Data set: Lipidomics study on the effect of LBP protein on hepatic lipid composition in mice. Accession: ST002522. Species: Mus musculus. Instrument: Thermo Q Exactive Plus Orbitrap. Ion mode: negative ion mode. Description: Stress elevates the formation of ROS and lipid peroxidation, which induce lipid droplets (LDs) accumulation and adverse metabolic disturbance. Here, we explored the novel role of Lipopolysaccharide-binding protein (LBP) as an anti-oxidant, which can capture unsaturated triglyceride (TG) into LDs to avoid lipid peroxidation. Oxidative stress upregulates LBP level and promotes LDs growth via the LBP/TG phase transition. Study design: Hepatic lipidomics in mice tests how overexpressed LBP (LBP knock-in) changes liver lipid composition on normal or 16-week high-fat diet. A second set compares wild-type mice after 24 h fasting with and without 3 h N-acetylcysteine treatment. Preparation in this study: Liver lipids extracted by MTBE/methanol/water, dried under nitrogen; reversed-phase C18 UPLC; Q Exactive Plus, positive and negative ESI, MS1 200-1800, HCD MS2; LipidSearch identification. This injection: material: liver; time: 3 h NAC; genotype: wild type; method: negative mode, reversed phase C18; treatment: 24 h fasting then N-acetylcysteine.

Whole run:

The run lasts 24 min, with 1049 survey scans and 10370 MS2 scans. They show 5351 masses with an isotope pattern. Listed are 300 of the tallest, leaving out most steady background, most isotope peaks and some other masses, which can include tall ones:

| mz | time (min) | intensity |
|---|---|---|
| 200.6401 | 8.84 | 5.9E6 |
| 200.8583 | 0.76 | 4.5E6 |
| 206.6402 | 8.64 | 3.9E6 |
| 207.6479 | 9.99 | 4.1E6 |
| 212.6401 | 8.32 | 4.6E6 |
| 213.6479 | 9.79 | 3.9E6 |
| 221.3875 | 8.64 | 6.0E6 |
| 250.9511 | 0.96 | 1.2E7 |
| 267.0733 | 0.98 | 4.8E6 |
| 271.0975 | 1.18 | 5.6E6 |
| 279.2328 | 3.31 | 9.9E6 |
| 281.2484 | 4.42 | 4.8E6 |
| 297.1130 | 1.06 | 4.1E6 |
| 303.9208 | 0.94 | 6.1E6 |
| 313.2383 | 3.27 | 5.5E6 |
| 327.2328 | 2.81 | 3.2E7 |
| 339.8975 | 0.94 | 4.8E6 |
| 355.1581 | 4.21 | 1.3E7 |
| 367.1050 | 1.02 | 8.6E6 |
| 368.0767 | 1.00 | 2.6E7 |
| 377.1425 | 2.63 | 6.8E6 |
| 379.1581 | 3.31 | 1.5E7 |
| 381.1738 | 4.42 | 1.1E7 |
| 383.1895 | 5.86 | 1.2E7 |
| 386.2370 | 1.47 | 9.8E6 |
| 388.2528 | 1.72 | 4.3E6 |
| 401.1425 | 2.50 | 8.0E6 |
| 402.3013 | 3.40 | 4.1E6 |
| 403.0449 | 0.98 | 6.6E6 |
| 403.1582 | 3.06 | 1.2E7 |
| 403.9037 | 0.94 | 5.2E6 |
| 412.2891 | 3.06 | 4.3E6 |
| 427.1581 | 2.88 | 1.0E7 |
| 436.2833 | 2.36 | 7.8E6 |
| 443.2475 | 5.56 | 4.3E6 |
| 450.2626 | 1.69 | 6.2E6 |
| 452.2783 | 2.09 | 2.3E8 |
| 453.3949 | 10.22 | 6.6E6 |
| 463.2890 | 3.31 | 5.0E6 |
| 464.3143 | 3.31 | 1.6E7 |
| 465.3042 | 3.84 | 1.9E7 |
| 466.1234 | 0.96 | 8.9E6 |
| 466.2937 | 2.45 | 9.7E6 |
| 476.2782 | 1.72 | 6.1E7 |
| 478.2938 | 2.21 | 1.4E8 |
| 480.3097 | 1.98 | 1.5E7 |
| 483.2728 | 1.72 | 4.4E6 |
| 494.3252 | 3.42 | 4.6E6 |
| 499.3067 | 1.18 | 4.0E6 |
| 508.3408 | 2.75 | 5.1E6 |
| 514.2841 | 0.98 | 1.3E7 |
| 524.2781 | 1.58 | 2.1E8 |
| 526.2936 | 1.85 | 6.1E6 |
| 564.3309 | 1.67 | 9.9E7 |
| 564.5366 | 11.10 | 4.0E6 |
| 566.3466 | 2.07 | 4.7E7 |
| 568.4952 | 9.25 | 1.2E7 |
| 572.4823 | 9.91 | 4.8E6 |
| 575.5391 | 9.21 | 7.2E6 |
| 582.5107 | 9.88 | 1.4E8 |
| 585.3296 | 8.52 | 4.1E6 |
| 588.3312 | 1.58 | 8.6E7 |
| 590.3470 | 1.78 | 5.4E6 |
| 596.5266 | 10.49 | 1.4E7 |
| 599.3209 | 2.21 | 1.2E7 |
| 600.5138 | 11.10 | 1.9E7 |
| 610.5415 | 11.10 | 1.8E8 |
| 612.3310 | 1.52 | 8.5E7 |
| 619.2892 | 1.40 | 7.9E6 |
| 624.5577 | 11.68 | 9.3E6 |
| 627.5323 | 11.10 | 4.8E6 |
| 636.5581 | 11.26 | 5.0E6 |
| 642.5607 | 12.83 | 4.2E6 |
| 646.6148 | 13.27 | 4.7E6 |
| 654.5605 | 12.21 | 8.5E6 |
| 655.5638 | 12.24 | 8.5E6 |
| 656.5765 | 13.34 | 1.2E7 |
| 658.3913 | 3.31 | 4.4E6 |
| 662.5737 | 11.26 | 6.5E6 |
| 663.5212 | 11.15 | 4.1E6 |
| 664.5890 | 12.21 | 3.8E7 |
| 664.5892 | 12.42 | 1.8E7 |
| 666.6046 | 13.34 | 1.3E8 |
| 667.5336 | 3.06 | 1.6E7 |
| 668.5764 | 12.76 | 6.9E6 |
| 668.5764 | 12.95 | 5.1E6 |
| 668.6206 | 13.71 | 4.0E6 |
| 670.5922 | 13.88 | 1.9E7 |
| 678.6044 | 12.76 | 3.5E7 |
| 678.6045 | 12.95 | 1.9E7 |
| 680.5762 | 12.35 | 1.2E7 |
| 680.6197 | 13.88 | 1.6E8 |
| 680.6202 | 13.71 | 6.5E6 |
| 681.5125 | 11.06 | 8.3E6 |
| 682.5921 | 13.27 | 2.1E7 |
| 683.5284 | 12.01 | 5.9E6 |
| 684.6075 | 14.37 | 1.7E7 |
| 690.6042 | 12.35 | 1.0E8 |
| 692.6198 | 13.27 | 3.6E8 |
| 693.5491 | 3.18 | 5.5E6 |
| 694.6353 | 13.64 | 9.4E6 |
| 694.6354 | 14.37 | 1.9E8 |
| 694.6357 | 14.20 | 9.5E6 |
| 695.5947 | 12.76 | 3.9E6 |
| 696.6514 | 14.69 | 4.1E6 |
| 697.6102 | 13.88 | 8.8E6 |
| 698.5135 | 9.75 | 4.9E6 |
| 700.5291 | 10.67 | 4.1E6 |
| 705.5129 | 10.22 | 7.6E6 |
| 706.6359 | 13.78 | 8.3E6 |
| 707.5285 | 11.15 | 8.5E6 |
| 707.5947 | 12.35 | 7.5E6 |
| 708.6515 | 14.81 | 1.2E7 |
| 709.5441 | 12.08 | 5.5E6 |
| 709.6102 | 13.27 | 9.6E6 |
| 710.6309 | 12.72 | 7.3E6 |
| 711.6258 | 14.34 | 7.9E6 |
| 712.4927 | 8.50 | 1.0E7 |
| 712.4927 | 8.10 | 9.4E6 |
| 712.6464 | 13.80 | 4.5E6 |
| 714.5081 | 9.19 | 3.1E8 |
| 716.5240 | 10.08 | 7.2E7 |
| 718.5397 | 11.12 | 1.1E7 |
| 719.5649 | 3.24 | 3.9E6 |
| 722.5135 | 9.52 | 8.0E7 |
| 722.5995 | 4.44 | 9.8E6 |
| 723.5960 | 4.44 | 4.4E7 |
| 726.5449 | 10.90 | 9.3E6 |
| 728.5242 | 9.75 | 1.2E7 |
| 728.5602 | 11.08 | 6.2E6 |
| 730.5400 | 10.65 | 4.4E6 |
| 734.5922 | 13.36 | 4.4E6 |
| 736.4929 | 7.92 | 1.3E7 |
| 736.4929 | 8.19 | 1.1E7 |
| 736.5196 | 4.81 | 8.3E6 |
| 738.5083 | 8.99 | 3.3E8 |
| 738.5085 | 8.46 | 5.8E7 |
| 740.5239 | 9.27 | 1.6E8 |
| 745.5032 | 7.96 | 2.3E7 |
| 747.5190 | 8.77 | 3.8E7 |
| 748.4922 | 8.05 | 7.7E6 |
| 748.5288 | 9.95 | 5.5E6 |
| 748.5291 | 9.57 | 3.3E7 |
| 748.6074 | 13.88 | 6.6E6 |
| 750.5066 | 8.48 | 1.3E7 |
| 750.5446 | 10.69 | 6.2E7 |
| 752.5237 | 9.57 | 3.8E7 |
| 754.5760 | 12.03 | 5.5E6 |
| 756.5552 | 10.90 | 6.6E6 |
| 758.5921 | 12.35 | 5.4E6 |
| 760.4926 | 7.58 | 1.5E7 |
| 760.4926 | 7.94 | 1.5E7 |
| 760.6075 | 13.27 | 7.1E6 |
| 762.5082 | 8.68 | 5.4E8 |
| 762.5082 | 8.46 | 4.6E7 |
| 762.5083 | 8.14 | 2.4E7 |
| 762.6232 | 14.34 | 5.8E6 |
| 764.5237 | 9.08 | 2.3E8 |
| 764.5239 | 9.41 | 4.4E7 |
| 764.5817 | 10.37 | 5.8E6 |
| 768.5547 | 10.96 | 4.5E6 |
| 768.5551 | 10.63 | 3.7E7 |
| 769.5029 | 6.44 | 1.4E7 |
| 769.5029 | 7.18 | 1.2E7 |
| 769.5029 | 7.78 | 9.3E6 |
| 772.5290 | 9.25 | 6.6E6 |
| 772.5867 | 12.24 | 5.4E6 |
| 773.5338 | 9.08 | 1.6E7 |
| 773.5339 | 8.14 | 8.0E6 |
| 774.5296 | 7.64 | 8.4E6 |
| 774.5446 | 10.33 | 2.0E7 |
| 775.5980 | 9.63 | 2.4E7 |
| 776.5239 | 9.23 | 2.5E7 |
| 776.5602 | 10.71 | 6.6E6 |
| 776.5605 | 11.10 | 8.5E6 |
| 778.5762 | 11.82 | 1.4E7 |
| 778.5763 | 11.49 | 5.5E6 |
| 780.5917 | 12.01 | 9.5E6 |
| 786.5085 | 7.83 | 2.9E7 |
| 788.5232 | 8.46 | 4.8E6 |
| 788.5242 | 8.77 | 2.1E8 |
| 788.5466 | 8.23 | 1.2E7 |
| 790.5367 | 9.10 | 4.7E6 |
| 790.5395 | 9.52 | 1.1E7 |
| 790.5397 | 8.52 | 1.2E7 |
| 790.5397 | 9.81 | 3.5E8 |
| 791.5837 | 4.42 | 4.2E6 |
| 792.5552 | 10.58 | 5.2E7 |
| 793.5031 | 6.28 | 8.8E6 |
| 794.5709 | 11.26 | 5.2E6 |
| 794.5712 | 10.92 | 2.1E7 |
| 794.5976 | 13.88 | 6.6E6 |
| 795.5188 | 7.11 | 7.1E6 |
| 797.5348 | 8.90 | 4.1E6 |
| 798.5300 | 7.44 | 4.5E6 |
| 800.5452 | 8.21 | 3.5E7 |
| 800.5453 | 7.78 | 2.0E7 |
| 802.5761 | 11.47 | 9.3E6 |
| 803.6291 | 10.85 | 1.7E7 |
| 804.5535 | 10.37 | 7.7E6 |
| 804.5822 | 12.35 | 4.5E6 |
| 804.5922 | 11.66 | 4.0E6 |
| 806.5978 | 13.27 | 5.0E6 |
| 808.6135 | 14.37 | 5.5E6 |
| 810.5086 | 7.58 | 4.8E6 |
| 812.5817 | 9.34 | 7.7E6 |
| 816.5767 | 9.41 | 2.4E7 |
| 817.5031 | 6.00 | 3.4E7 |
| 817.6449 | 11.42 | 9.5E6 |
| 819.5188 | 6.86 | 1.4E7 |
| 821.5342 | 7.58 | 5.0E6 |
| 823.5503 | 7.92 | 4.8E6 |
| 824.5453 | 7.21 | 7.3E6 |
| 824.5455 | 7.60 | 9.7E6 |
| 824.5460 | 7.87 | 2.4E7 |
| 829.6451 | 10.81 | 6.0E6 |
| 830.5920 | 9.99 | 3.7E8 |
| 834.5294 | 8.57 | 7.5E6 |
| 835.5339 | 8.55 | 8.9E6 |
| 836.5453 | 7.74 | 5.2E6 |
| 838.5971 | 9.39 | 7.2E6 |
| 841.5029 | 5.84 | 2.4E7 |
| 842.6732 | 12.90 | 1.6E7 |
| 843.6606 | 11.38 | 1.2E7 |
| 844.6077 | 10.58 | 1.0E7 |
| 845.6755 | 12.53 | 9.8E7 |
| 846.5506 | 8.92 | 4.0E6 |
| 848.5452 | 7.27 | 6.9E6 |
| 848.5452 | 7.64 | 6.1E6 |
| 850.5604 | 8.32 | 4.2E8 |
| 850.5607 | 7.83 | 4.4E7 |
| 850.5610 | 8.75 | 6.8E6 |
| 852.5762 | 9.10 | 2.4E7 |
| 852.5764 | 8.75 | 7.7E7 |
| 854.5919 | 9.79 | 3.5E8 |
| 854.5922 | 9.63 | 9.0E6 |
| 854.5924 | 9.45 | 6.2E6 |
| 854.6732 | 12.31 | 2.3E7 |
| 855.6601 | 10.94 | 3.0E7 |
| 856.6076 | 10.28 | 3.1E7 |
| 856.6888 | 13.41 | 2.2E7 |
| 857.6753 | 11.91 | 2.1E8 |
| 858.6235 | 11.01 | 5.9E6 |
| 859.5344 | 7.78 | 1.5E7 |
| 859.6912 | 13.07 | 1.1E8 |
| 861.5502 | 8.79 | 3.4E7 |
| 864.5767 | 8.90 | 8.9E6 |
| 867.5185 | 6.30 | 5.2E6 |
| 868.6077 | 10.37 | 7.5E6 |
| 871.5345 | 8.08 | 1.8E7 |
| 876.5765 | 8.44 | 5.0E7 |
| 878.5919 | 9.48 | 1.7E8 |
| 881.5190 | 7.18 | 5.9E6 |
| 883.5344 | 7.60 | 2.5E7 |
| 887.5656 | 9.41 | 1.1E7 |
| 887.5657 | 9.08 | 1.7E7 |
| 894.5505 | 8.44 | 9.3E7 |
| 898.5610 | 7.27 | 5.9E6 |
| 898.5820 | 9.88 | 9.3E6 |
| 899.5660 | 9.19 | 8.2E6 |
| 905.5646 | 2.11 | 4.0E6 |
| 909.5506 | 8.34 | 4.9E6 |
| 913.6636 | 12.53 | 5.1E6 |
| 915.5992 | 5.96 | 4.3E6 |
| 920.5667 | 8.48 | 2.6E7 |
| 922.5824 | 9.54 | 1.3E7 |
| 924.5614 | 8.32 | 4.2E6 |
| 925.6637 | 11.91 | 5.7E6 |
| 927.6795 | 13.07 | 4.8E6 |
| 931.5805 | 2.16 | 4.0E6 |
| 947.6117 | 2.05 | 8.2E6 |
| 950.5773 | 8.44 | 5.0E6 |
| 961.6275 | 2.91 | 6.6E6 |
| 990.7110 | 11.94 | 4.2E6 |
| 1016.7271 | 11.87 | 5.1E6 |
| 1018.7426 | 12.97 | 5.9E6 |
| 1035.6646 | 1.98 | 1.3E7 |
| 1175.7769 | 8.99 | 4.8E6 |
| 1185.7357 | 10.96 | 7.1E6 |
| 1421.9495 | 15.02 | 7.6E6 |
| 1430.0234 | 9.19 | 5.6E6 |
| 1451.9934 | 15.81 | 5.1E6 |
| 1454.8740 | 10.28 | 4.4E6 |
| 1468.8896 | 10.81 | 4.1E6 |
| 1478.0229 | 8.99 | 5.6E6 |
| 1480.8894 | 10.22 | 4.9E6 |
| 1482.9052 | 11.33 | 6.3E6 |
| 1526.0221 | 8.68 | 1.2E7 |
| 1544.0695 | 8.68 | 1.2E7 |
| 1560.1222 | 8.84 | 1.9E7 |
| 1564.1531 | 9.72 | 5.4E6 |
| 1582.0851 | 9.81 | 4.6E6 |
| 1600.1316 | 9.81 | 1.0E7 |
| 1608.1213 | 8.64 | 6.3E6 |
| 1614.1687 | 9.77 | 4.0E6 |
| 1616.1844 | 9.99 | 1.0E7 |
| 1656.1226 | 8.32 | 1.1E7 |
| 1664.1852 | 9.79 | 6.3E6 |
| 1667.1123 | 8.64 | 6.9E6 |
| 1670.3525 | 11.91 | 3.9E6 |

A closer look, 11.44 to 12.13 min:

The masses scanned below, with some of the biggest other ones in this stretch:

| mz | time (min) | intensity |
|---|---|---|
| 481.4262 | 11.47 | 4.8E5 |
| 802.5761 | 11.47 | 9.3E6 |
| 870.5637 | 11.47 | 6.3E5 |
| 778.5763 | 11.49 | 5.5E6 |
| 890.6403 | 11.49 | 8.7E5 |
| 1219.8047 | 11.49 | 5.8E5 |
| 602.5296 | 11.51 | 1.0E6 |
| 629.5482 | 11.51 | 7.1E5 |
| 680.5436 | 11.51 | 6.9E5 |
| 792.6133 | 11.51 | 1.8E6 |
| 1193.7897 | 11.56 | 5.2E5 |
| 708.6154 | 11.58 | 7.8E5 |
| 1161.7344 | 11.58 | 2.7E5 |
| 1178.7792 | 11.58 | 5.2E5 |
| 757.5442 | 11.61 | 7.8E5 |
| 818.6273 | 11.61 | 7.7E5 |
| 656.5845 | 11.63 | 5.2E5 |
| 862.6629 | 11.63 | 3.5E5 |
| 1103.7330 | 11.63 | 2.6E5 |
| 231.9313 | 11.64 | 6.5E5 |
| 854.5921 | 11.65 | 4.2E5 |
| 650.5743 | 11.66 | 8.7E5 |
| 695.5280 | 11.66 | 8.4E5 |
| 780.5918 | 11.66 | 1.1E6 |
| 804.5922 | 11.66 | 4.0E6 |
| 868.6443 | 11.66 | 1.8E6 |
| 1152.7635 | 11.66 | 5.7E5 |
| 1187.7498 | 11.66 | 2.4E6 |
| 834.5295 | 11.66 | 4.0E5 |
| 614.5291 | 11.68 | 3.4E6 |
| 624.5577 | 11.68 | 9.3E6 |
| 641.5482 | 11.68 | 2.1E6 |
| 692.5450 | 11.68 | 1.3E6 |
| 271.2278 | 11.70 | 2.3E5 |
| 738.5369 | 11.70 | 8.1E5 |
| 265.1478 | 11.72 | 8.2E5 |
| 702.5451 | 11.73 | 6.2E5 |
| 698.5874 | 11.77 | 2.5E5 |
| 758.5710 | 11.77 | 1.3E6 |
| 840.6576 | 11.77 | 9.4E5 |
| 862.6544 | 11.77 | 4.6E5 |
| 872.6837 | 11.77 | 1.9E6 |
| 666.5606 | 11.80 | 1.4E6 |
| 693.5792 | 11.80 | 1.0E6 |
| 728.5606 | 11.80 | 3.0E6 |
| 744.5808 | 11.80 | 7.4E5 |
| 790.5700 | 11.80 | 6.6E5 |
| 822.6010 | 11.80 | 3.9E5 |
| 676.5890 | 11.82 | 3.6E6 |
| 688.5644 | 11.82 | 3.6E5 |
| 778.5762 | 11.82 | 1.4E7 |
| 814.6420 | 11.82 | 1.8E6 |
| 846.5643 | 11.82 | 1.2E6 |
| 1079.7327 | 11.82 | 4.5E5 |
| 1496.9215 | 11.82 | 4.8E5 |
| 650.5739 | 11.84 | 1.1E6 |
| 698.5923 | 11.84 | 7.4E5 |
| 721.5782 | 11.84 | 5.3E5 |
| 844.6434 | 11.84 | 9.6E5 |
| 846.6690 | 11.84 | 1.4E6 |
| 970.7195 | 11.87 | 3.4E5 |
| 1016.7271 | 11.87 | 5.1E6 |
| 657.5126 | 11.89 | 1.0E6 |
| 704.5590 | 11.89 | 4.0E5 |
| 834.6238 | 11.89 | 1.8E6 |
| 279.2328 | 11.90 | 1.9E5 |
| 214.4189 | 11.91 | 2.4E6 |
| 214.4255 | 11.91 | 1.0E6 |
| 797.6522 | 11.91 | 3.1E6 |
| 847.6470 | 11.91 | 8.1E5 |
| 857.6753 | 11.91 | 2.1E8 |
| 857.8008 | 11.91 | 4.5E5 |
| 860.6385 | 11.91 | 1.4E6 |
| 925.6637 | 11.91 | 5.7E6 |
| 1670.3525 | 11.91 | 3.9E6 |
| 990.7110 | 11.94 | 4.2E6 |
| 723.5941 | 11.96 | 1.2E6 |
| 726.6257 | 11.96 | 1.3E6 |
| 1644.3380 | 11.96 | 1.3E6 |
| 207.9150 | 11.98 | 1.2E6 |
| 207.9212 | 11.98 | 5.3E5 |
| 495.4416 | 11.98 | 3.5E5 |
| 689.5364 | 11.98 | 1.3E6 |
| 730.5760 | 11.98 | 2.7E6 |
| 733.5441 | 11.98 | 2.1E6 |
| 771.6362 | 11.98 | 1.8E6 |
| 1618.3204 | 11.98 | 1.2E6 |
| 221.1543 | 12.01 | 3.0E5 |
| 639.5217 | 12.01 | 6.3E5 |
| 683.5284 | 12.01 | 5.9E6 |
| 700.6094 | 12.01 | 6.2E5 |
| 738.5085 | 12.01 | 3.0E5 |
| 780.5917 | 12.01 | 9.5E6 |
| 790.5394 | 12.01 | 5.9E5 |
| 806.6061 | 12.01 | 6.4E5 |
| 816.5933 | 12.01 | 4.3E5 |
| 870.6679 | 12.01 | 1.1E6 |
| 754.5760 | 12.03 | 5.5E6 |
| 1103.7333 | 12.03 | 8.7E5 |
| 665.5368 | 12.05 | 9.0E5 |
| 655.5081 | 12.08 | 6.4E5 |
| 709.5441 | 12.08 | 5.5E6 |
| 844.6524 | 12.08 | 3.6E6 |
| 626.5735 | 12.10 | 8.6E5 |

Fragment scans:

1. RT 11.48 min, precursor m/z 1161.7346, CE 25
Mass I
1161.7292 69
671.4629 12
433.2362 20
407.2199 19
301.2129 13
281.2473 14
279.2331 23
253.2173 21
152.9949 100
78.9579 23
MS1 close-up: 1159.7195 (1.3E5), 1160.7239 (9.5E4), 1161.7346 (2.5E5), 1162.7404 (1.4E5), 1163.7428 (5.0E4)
Best ion formula, uncertain: C61H111O16P2-. Class: Glycerophospholipids.
Peak formulas, by exact mass:
152.9949 C3H6O5P-
253.2173 C16H29O2-
279.2331 C18H31O2-
407.2199 C19H36O7P-
433.2362 C21H38O7P-
1161.7292 precursor

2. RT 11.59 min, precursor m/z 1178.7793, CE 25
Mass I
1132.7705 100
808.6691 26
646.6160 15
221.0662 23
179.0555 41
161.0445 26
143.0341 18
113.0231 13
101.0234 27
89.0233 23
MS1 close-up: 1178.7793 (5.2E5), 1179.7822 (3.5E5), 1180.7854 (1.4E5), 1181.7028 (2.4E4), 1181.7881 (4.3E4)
C61H112NO20-; most likely C60H111NO18 as [M+HCOO]-. No structure assigned. Class: Sphingolipids.
Peak formulas, by exact mass:
101.0234 C4H5O3-
143.0341 C6H7O4-
161.0445 C6H9O5-
179.0555 C6H11O6-
221.0662 C8H13O7-
1132.7705 C60H110NO18- (CH2O2 lost)
Candidates for C60H111NO18 [M+HCOO]-, with the chance of each:
CCCCCCCCC=CCCCCCCCCCCCCCC(=O)NC(COC1OC(CO)C(OC2OC(CO)C(OC3OC(CO)C(O)C(O)C3O)C(O)C2O)C(O)C1O)C(O)C=CCCCCCCCCCCCCC, p=0.08
iGb3Cer d18:1/24:1, CCCCCCCCC=CCCCCCCCCCCCCCC(=O)NC(COC1OC(CO)C(OC2OC(CO)C(O)C(OC3OC(CO)C(O)C(O)C3O)C2O)C(O)C1O)C(O)C=CCCCCCCCCCCCCC, p=0.05
not listed, p=0.87

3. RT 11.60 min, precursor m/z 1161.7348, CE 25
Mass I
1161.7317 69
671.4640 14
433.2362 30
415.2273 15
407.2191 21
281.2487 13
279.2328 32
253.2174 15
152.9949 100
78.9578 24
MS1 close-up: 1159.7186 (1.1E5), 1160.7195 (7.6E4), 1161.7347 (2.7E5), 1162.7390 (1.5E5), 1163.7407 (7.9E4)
Best ion formula, uncertain: C61H111O16P2-. Class: Glycerophospholipids.
Peak formulas, by exact mass:
152.9949 C3H6O5P-
253.2174 C16H29O2-
279.2328 C18H31O2-
281.2487 C18H33O2-
407.2191 C19H36O7P-
415.2273 C28H31O3-
433.2362 C21H38O7P-
671.4640 C37H68O8P-
1161.7317 precursor

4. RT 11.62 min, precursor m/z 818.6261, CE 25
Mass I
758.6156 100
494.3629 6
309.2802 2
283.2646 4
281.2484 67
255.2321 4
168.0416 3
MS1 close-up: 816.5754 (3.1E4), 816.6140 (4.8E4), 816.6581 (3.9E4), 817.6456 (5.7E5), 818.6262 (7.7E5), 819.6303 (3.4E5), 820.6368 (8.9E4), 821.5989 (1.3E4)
Composition C45H89NO9P-; not identified further.

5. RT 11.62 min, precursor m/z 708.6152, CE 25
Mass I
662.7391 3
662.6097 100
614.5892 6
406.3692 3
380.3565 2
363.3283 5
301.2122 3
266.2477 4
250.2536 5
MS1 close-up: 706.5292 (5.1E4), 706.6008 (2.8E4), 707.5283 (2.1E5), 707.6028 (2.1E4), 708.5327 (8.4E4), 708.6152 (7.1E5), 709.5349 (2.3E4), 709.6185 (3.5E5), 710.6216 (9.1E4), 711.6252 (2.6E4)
Composition C43H82NO6-; not identified further.
Peak formulas, by exact mass:
250.2536 C17H32N-
614.5892 C41H76NO2- (C2H6O4 lost)
662.6097 C42H80NO4- (CH2O2 lost)

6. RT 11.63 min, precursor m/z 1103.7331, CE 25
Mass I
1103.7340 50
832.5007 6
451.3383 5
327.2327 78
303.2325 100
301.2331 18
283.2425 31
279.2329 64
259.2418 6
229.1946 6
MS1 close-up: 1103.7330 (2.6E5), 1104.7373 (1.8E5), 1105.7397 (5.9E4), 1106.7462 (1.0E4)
C66H104O11P-; most likely C66H105O11P as [M-H]-. No structure assigned. Class: Glycerophospholipids.
Peak formulas, by exact mass:
279.2329 C18H31O2-
283.2425 C21H31-
303.2325 C20H31O2-
327.2327 C22H31O2-
1103.7340 precursor
Candidates for C66H105O11P [M-H]-, with the chance of each:
CCC=CCC=CCC=CCC=CCC=CCC=CCCC(=O)OC(COC(=O)CCCCCCC=CCC=CCC=CCC=CCC)COP(=O)(O)OCC(CO)OC(=O)CCCCCCCC=CCC=CCCCCC, p=0.19
CCC=CCC=CCC=CCC=CCC=CCC=CCCC(=O)OC(COC(=O)CCCCCCCC=CCC=CCCCCC)COP(=O)(O)OCC(CO)OC(=O)CCCCCCC=CCC=CCC=CCC=CCC, p=0.17
CCC=CCC=CCC=CCC=CCC=CCC=CCCC(=O)OCC(COP(=O)(O)OCC(CO)OC(=O)CCCCCCCC=CCC=CCCCCC)OC(=O)CCCCCCC=CCC=CCC=CCC=CCC, p=0.15
not listed, p=0.49

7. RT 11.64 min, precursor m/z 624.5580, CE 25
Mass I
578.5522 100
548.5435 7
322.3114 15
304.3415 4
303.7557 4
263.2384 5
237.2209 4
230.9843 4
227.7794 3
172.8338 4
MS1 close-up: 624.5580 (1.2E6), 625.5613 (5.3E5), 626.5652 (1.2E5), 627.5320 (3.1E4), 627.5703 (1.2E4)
Composition C38H74NO5-; not identified further.
Peak formulas, by exact mass:
263.2384 C18H31O-
322.3114 C21H40NO-
578.5522 C37H72NO3- (CH2O2 lost)

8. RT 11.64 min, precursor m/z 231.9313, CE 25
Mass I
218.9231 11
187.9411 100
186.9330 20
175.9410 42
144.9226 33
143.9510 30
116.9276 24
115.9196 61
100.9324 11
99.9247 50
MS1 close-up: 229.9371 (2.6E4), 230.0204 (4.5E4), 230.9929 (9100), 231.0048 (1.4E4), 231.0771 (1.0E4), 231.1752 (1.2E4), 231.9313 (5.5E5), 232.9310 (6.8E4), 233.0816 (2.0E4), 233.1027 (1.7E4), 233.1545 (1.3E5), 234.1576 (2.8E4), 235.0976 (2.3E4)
Likely inorganic or metal-containing ion.

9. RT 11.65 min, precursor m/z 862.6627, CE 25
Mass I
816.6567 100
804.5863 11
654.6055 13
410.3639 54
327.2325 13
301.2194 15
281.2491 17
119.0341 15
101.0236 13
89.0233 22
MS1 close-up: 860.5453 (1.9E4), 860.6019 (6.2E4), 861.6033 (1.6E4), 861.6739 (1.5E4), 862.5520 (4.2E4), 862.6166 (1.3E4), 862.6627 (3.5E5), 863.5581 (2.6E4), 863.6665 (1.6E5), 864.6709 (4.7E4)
Composition C47H92NO12-; not identified further.
Peak formulas, by exact mass:
101.0236 C4H5O3-
119.0341 C4H7O4-
281.2491 C18H33O2-
327.2325 C22H31O2-
410.3639 C25H48NO3-
654.6055 C40H80NO5-
816.6567 C46H90NO10- (CH2O2 lost)

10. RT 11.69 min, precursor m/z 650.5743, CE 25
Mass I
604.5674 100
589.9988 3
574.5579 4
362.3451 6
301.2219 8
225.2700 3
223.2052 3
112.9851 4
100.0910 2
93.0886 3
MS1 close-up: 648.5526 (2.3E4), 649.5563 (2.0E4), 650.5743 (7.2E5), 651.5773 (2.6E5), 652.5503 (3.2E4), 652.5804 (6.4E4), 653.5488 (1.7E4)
Composition C40H76NO5-; not identified further. This scan alone may not settle the call.
Peak formulas, by exact mass:
574.5579 C38H72NO2- (C2H4O3 lost)
604.5674 C39H74NO3- (CH2O2 lost)

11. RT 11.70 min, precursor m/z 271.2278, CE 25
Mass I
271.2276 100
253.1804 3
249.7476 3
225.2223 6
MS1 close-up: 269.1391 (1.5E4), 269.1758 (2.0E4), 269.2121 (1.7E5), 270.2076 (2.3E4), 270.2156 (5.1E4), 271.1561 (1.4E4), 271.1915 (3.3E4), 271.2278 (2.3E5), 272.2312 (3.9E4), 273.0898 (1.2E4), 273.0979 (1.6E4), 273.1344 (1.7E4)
Composition C16H31O3-; not identified further.

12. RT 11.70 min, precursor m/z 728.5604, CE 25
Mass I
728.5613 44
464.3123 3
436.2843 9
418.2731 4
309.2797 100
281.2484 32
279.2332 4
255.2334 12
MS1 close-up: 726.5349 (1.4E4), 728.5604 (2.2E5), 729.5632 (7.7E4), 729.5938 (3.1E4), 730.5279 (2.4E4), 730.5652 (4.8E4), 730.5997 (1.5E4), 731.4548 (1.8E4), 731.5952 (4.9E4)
Composition C41H79NO7P-; not identified further. Class: Glycerophospholipids.
Peak formulas, by exact mass:
255.2334 C16H31O2-
279.2332 C18H31O2-
281.2484 C18H33O2-
309.2797 C20H37O2-
728.5613 precursor

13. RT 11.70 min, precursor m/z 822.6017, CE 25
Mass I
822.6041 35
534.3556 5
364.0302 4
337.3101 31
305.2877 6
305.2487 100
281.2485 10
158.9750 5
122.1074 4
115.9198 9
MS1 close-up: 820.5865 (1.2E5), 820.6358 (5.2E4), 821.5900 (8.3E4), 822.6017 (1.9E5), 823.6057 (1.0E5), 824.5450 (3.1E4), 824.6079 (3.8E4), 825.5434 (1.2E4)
C47H85NO8P-; most likely C47H86NO8P as [M-H]-. No structure assigned.
Peak formulas, by exact mass:
281.2485 C18H33O2-
305.2487 C20H33O2-
337.3101 C22H41O2-
534.3556 C27H53NO7P-
822.6041 precursor

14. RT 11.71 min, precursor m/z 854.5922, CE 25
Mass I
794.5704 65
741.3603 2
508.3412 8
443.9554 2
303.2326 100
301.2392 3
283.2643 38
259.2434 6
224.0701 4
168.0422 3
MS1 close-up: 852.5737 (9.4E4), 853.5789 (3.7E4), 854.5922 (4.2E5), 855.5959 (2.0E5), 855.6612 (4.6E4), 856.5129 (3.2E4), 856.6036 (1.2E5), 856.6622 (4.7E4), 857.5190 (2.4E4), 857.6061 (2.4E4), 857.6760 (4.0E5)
PC 18:0_20:4, C46H84NO8P, [M+HCOO]-; phosphatidylcholine by its class-specific fragments.
Peak formulas, by exact mass:
259.2434 C19H31-
283.2643 C18H35O2-
303.2326 C20H31O2-
508.3412 C25H51NO7P-
794.5704 C45H81NO8P- (C2H4O2 lost)

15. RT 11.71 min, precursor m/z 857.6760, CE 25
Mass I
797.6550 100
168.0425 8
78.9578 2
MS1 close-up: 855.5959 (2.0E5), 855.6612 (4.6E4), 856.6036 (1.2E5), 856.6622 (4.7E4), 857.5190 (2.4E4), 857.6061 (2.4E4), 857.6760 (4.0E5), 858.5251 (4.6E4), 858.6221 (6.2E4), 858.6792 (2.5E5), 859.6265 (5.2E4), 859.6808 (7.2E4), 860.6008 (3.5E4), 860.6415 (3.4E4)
[M+HCOO]- of SM 42:2;O2, C47H93N2O6P.
Peak formulas, by exact mass:
168.0425 C4H11NO4P-
797.6550 C46H90N2O6P- (C2H4O2 lost)

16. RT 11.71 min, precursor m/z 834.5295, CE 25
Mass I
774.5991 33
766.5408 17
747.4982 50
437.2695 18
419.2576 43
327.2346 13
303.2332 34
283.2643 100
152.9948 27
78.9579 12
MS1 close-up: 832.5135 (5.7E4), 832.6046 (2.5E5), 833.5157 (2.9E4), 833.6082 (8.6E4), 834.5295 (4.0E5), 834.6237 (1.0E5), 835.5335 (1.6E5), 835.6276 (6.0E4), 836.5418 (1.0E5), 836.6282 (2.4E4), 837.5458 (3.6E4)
Fragments are those of a phosphatidylserine. Mass fits PS 18:0_22:6, C46H78NO10P, as [M-H]-.
Peak formulas, by exact mass:
152.9948 C3H6O5P-
283.2643 C18H35O2-
303.2332 C20H31O2-
437.2695 C28H37O4-
747.4982 C43H72O8P- (C3H5NO2 lost)

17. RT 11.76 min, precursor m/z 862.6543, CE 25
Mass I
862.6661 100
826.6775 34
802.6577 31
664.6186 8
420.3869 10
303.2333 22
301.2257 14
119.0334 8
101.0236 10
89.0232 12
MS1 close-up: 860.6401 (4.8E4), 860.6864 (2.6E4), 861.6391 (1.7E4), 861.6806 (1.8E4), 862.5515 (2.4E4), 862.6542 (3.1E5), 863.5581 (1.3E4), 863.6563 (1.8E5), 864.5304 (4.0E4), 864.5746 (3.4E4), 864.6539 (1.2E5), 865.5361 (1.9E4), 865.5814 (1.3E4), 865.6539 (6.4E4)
Best ion formula, uncertain: C47H93NO10P-. This scan alone may not settle the call.

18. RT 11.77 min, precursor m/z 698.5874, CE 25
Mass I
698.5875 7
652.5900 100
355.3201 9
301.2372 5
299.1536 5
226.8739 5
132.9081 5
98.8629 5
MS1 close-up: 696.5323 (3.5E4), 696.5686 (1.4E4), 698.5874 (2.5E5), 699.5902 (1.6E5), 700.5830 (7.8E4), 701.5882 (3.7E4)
Likely inorganic or metal-containing ion.

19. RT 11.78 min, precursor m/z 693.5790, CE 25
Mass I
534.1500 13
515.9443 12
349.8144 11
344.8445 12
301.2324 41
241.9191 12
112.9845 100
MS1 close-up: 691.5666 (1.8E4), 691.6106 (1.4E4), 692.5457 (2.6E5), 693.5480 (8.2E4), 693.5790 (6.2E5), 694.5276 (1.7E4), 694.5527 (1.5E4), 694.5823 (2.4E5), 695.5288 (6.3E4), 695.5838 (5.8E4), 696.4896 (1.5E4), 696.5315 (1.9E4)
Likely inorganic or metal-containing ion.

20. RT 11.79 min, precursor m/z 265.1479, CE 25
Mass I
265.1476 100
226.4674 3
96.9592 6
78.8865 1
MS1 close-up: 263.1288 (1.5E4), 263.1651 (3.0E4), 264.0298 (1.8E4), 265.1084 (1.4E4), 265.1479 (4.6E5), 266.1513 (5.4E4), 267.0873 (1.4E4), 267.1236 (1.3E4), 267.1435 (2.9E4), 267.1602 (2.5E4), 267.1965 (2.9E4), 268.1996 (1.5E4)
Likely inorganic or metal-containing ion. This scan alone may not settle the call.

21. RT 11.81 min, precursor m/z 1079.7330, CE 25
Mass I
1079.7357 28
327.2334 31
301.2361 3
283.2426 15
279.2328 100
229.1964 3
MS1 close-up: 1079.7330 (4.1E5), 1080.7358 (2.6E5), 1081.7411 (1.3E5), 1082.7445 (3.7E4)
C64H104O11P-; most likely C64H105O11P as [M-H]-. No structure assigned. Class: Glycerophospholipids.
Peak formulas, by exact mass:
279.2328 C18H31O2-
283.2426 C21H31-
327.2334 C22H31O2-
1079.7357 precursor

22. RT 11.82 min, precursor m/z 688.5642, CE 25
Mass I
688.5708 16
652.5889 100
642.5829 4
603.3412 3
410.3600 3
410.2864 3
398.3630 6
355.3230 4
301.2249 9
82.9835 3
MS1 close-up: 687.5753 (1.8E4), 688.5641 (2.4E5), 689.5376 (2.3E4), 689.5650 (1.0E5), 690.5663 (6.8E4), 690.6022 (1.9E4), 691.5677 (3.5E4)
Likely inorganic or metal-containing ion.

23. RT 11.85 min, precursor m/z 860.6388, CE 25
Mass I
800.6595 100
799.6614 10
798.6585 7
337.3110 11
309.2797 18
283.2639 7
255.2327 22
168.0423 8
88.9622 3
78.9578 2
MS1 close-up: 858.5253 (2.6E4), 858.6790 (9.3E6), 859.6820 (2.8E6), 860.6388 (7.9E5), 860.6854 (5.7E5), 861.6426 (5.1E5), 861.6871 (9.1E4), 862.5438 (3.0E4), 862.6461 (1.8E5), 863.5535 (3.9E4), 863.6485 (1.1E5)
Best ion formula, uncertain: C47H91NO10P-.

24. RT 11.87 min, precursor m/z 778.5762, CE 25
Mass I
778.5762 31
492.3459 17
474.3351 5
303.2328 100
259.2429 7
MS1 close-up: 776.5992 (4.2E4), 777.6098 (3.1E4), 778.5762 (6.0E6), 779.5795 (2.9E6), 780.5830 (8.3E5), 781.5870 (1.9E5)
C45H81NO7P-; most likely C45H82NO7P as [M-H]-. No structure assigned.
Peak formulas, by exact mass:
259.2429 C19H31-
303.2328 C20H31O2-
474.3351 C25H49NO5P-
492.3459 C25H51NO6P-
778.5762 precursor

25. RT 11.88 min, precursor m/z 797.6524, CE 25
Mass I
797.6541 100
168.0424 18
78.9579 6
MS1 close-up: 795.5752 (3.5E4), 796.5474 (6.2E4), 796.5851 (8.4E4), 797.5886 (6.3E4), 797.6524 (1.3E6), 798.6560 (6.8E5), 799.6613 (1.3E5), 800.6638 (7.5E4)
Comes out with scan 15, whose fragments include this mass, so it may be a piece formed before the scan. Going by this scan only: Likely the lipid SM 41:2;O2 (C46H91N2O6P, [M-H]-).
Peak formulas, by exact mass:
168.0424 C4H11NO4P-
797.6541 precursor

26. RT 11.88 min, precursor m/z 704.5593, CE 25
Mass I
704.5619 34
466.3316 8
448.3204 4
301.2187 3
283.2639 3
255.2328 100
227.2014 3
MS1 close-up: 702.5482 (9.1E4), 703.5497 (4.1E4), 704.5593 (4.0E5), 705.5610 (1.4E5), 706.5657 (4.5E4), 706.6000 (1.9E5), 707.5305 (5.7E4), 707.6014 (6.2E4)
C39H79NO7P-; most likely C39H80NO7P as [M-H]-. No structure assigned. Class: Glycerophospholipids.
Peak formulas, by exact mass:
255.2328 C16H31O2-
704.5619 precursor

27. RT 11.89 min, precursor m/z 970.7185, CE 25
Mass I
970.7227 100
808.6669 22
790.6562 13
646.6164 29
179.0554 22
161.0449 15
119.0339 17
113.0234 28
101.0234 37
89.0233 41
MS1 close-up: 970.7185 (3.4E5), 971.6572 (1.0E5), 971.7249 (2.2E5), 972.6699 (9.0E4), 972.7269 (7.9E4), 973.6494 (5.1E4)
Composition C54H100NO13-; not identified further.
Peak formulas, by exact mass:
101.0234 C4H5O3-
113.0234 C5H5O3-
119.0339 C4H7O4-
161.0449 C6H9O5-
179.0554 C6H11O6-
790.6562 C48H88NO7-
808.6669 C48H90NO8-
970.7227 precursor

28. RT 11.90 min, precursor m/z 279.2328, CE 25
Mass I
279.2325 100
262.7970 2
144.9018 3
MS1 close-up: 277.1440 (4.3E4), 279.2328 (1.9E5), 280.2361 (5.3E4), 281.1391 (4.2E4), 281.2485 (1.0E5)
Best ion formula, uncertain: C18H31O2-. This scan alone may not settle the call.

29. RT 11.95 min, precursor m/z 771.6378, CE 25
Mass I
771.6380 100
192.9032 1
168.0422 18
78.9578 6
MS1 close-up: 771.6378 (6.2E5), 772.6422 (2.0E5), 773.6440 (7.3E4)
Likely the lipid SM 39:1;O2 (C44H89N2O6P, [M-H]-).
Peak formulas, by exact mass:
168.0422 C4H11NO4P-
771.6380 precursor

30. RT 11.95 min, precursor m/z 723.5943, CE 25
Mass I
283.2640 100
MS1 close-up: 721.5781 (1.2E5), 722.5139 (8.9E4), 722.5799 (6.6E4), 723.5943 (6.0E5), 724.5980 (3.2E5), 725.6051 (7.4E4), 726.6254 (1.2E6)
Best ion formula, uncertain: C47H79O5-.
Peak formulas, by exact mass:
283.2640 C18H35O2-

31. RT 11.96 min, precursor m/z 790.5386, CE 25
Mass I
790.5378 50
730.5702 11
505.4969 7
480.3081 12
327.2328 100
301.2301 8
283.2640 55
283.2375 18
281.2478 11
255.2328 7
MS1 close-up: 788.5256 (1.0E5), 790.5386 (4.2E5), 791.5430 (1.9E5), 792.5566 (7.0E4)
C45H77NO8P-; most likely C45H78NO8P as [M-H]-. No structure assigned. Class: Glycerophospholipids.
Peak formulas, by exact mass:
255.2328 C16H31O2-
281.2478 C18H33O2-
283.2640 C18H35O2-
327.2328 C22H31O2-
480.3081 C23H47NO7P-
790.5378 precursor

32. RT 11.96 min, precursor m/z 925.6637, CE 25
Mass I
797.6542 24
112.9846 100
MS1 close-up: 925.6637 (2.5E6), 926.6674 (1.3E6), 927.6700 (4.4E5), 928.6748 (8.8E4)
This mass peaks at the same time as that of scan 15, and together they fit one molecule, C47H93N2O6P, as [M+HCOO]- there and [M+HCOO+HCOONa]- here. That would make the ion C49H95N2NaO10P-.
Peak formulas, by exact mass:
112.9846 C2H2NaO4-
797.6542 C46H90N2O6P-

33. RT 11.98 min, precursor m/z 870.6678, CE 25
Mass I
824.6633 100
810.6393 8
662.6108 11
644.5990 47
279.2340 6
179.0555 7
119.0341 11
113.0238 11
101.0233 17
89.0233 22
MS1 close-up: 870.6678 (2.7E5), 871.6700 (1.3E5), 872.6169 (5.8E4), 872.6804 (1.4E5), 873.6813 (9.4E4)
Composition C49H92NO11-; not identified further.
Peak formulas, by exact mass:
113.0238 C5H5O3-
119.0341 C4H7O4-
179.0555 C6H11O6-
644.5990 C42H78NO3-
824.6633 C48H90NO9- (CH2O2 lost)

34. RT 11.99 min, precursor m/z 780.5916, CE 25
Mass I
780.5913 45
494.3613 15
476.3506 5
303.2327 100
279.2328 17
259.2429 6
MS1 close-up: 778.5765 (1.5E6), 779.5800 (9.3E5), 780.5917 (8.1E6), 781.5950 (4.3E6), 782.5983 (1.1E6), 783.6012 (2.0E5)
C45H83NO7P-; most likely C45H84NO7P as [M-H]-. No structure assigned. Class: Glycerophospholipids.
Peak formulas, by exact mass:
259.2429 C19H31-
279.2328 C18H31O2-
303.2327 C20H31O2-
476.3506 C25H51NO5P-
494.3613 C25H53NO6P-
780.5913 precursor

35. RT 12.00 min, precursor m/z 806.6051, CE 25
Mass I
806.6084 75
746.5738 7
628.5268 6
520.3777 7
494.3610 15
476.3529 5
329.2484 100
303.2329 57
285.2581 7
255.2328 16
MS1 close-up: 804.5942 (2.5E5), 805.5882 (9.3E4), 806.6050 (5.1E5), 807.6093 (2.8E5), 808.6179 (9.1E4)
C47H85NO7P-; most likely C47H86NO7P as [M-H]-. No structure assigned.
Peak formulas, by exact mass:
255.2328 C16H31O2-
285.2581 C21H33-
303.2329 C20H31O2-
329.2484 C22H33O2-
494.3610 C25H53NO6P-
520.3777 C27H55NO6P-
806.6084 precursor

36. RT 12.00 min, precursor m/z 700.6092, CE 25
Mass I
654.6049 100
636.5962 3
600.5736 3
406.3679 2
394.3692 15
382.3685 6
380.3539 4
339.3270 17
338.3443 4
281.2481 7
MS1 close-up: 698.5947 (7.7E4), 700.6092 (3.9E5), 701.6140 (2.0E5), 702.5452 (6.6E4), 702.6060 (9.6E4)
Composition C41H82NO7-; not identified further.
Peak formulas, by exact mass:
281.2481 C18H33O2-
339.3270 C22H43O2-
380.3539 C24H46NO2-
382.3685 C24H48NO2-
394.3692 C25H48NO2-
654.6049 C40H80NO5- (CH2O2 lost)

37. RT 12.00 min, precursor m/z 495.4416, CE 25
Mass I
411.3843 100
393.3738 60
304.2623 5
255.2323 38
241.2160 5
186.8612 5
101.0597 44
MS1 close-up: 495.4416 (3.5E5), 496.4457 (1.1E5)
Composition C31H59O4-; not identified further.
Peak formulas, by exact mass:
255.2323 C16H31O2-
393.3738 C26H49O2-
411.3843 C26H51O3- (C5H8O lost)

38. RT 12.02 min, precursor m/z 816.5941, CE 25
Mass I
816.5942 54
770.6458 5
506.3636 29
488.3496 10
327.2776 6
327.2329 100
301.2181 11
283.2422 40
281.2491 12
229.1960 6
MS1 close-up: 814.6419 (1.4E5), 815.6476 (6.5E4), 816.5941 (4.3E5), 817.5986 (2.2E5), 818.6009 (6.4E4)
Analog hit: PE O-40:7 | [M-H]- | delta +42.0470 | +C3H6. Likely C48H84NO7P, observed as [M-H]-. Suggests C3H6 more (longer chain). Treat the relationship as a lead only.
Peak formulas, by exact mass:
229.1960 C17H25-
283.2422 C21H31-
327.2329 C22H31O2-
488.3496 C26H51NO5P-
506.3636 C33H48NO3-
816.5942 precursor

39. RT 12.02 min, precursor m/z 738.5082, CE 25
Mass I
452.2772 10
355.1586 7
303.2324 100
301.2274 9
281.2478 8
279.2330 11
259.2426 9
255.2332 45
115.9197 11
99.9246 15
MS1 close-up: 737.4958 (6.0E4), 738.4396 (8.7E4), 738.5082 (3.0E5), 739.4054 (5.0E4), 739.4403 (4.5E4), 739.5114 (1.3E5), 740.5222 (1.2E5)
C41H73NO8P-; most likely C41H74NO8P as [M-H]-. No structure assigned. Class: Glycerophospholipids.
Peak formulas, by exact mass:
255.2332 C16H31O2-
259.2426 C19H31-
279.2330 C18H31O2-
281.2478 C18H33O2-
303.2324 C20H31O2-
452.2772 C21H43NO7P-

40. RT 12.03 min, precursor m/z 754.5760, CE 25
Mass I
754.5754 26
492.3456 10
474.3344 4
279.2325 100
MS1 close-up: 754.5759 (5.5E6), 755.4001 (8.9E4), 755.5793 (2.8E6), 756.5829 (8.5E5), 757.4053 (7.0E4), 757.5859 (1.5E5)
[M-H]- of PE O-38:3, C43H82NO7P.
Peak formulas, by exact mass:
279.2325 C18H31O2-
492.3456 C25H51NO6P-
754.5754 precursor

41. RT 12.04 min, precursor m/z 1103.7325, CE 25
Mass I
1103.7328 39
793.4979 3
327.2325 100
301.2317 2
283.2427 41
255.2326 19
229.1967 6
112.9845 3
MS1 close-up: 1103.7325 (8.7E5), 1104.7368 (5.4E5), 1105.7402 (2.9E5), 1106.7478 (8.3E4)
C66H104O11P-; most likely C66H105O11P as [M-H]-. No structure assigned.
Peak formulas, by exact mass:
229.1967 C17H25-
255.2326 C16H31O2-
283.2427 C21H31-
327.2325 C22H31O2-
1103.7328 precursor
Candidates for C66H105O11P [M-H]-, with the chance of each:
CCC=CCC=CCC=CCC=CCC=CCC=CCCC(=O)OCC(COP(=O)(O)OCC(CO)OC(=O)CCCCCCCCCCCCCCC)OC(=O)CCC=CCC=CCC=CCC=CCC=CCC=CCC, p=0.42
CCC=CCC=CCC=CCC=CCC=CCC=CCCC(=O)OC(CO)COP(=O)(O)OCC(COC(=O)CCCCCCCCCCCCCCC)OC(=O)CCC=CCC=CCC=CCC=CCC=CCC=CCC, p=0.19
CCC=CCC=CCC=CCC=CCC=CCC=CCCC(=O)OCC(COP(=O)(O)OCC(CO)OC(=O)CCCCCCCC=CCC=CCC=CCC)OC(=O)CCCCCCCCCC=CCC=CCC=CCC, p=0.10
CCC=CCC=CCC=CCC=CCC=CCC=CCCC(=O)OC(COC(=O)CCCC=CCC=CCC=CCC=CCC=CCC)COP(=O)(O)OCC(CO)OC(=O)CCCCCCCC=CCCCCCCCC, p=0.04
CCC=CCC=CCC=CCC=CCC=CCC=CCCC(=O)OC(COC(=O)CCCCCCCC=CCCCCCCCC)COP(=O)(O)OCC(CO)OC(=O)CCCC=CCC=CCC=CCC=CCC=CCC, p=0.03
not listed, p=0.22

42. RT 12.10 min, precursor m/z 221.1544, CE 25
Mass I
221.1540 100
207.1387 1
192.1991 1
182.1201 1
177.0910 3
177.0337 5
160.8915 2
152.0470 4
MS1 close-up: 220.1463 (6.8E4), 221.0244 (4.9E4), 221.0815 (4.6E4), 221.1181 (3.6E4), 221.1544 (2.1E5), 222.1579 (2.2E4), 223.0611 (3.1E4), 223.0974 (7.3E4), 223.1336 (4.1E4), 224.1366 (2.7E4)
Composition C14H21O2-; not identified further. May be an in-source fragment.

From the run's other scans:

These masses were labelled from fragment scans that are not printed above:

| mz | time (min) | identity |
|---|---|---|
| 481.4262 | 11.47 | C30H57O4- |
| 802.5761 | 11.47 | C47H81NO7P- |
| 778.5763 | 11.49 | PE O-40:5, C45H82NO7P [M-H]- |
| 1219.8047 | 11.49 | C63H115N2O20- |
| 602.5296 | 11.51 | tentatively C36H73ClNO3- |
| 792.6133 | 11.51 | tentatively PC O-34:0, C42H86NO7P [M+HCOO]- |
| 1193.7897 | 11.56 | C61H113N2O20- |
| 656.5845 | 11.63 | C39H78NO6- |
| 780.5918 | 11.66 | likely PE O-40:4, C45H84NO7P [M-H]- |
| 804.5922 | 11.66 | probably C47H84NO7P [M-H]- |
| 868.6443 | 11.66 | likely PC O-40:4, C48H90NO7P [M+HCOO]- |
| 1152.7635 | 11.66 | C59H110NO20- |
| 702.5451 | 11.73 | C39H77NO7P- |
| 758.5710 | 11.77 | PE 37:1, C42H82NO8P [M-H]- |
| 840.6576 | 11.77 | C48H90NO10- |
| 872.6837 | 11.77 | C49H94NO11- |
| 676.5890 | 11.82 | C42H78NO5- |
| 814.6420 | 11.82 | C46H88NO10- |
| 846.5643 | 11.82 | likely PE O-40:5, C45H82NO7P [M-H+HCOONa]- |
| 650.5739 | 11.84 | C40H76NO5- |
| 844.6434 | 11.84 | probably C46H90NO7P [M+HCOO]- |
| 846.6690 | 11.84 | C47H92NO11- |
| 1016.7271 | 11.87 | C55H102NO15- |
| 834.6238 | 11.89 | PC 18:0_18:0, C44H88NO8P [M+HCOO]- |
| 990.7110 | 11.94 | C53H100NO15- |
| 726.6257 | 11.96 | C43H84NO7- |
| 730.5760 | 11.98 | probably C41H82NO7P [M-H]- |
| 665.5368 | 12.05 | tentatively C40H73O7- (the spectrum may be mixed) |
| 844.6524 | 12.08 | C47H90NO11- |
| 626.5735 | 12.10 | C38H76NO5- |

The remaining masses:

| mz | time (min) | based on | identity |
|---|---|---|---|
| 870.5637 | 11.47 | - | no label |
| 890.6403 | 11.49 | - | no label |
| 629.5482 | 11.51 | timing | probably [M+NO3]- of the molecule that gives 602.5296 (tentatively C36H73NO3) |
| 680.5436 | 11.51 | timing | probably [M+CF3COO]- of the molecule that gives 602.5296 (tentatively C36H73NO3) |
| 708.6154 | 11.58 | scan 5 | C43H82NO6- |
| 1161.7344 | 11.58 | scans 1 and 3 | tentatively C61H111O16P2- |
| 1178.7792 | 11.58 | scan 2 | probably C60H111NO18 [M+HCOO]- |
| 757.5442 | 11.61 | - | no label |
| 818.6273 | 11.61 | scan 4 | probably C45H89NO9P- |
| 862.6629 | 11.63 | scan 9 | C47H92NO12- |
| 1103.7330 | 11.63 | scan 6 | probably C66H105O11P [M-H]- |
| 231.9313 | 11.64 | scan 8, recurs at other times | probably an inorganic or metal-containing ion (perhaps background, or a peak's tail) |
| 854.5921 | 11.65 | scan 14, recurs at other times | PC 18:0_20:4, C46H84NO8P [M+HCOO]- (perhaps background, or a peak's tail) |
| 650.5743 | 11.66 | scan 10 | probably C40H76NO5- |
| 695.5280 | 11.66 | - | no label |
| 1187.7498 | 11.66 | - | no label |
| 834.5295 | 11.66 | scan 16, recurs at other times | PS 18:0_22:6, C46H78NO10P [M-H]- (perhaps background, or a peak's tail) |
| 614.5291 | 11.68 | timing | probably [M+Cl]- of the molecule that gives 624.5577 (C37H73NO3) |
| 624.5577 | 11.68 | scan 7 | C38H74NO5-, which with 614.5291, 641.5482 and 692.5450 fits [M+HCOO]- of C37H73NO3 |
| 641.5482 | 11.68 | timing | probably [M+NO3]- of the molecule that gives 624.5577 (C37H73NO3) |
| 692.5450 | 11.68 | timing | probably [M+HCOO+HCOONa]- of the molecule that gives 624.5577 (C37H73NO3) |
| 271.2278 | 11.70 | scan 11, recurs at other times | probably C16H31O3- (perhaps background, or a peak's tail) |
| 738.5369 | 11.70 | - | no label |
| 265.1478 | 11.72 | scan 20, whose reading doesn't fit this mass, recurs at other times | no label (perhaps background, or a peak's tail) |
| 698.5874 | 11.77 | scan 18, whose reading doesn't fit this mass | no label |
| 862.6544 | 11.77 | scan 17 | tentatively C47H93NO10P- |
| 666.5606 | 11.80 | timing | probably [M+Cl]- of the molecule that gives 676.5890 (C41H77NO3) |
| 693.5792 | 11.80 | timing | probably [M+NO3]- of the molecule that gives 676.5890 (C41H77NO3) |
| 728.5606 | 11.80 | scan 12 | C41H79NO7P- |
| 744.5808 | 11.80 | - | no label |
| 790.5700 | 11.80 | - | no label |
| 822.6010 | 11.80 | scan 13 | probably C47H86NO8P [M-H]- |
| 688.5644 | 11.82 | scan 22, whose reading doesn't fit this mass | no label |
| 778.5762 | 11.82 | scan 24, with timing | probably [M-H]- of the molecule that gives 846.5643 (likely PE O-40:5) |
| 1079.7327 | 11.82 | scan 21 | probably C64H105O11P [M-H]- |
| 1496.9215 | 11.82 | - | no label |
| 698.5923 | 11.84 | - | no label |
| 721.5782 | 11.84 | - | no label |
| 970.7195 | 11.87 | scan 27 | C54H100NO13- |
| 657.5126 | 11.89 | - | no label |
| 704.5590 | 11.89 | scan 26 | probably C39H80NO7P [M-H]- |
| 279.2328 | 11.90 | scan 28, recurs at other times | tentatively C18H31O2- (perhaps background, or a peak's tail) |
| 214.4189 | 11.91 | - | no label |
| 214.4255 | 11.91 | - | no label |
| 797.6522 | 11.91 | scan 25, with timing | likely SM 41:2;O2, C46H91N2O6P [M-H]-, though it may just be an in-source fragment of the molecule that gives 857.6753 (SM 42:2;O2) |
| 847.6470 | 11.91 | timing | probably [M+Cl]- of the molecule that gives 857.6753 (SM 42:2;O2) |
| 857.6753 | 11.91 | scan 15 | SM 42:2;O2, C47H93N2O6P [M+HCOO]- |
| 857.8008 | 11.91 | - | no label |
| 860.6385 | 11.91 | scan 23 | tentatively C47H91NO10P- |
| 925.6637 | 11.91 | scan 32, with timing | probably [M+HCOO+HCOONa]- of the molecule that gives 857.6753 (SM 42:2;O2) |
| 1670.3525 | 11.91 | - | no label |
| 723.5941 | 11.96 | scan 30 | tentatively C47H79O5- |
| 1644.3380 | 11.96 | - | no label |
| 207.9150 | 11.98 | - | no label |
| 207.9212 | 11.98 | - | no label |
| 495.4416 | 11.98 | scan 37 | C31H59O4- |
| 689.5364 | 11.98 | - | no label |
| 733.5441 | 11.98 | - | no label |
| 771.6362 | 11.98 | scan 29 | likely SM 39:1;O2, C44H89N2O6P [M-H]- |
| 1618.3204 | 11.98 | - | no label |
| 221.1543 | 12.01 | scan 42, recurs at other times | probably C14H21O2- (perhaps background, or a peak's tail) |
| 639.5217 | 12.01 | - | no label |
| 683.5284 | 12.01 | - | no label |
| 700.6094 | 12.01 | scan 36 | C41H82NO7- |
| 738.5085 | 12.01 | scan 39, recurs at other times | probably C41H74NO8P [M-H]- (perhaps background, or a peak's tail) |
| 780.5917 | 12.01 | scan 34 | probably C45H84NO7P [M-H]- |
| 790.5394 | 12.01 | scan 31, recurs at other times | probably C45H78NO8P [M-H]- (perhaps background, or a peak's tail) |
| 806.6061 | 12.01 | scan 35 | probably C47H86NO7P [M-H]- |
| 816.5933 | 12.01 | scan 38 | probably C48H84NO7P [M-H]- |
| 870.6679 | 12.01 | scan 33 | C49H92NO11- |
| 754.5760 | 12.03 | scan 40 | PE O-38:3, C43H82NO7P [M-H]- |
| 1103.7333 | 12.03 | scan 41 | probably C66H105O11P [M-H]- |
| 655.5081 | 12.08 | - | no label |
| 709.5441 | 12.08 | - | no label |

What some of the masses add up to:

- At 11.51 min, 3 masses probably come from one molecule, C36H73NO3: 602.5296 [M+Cl]-, 629.5482 [M+NO3]- and 680.5436 [M+CF3COO]-.
- At 11.68 min, 4 masses probably come from one molecule, C37H73NO3: 624.5577 [M+HCOO]-, 614.5291 [M+Cl]-, 641.5482 [M+NO3]- and 692.5450 [M+HCOO+HCOONa]-.
- At 11.82 min, 2 masses probably come from one molecule, likely PE O-40:5 (C45H82NO7P): 846.5643 [M-H+HCOONa]- and 778.5762 [M-H]-.
- At 11.82 min, 3 masses probably come from one molecule, C41H77NO3: 676.5890 [M+HCOO]-, 666.5606 [M+Cl]- and 693.5792 [M+NO3]-.
- At 11.91 min, 3 masses probably come from one molecule, SM 42:2;O2 (C47H93N2O6P): 857.6753 [M+HCOO]-, 847.6470 [M+Cl]- and 925.6637 [M+HCOO+HCOONa]-.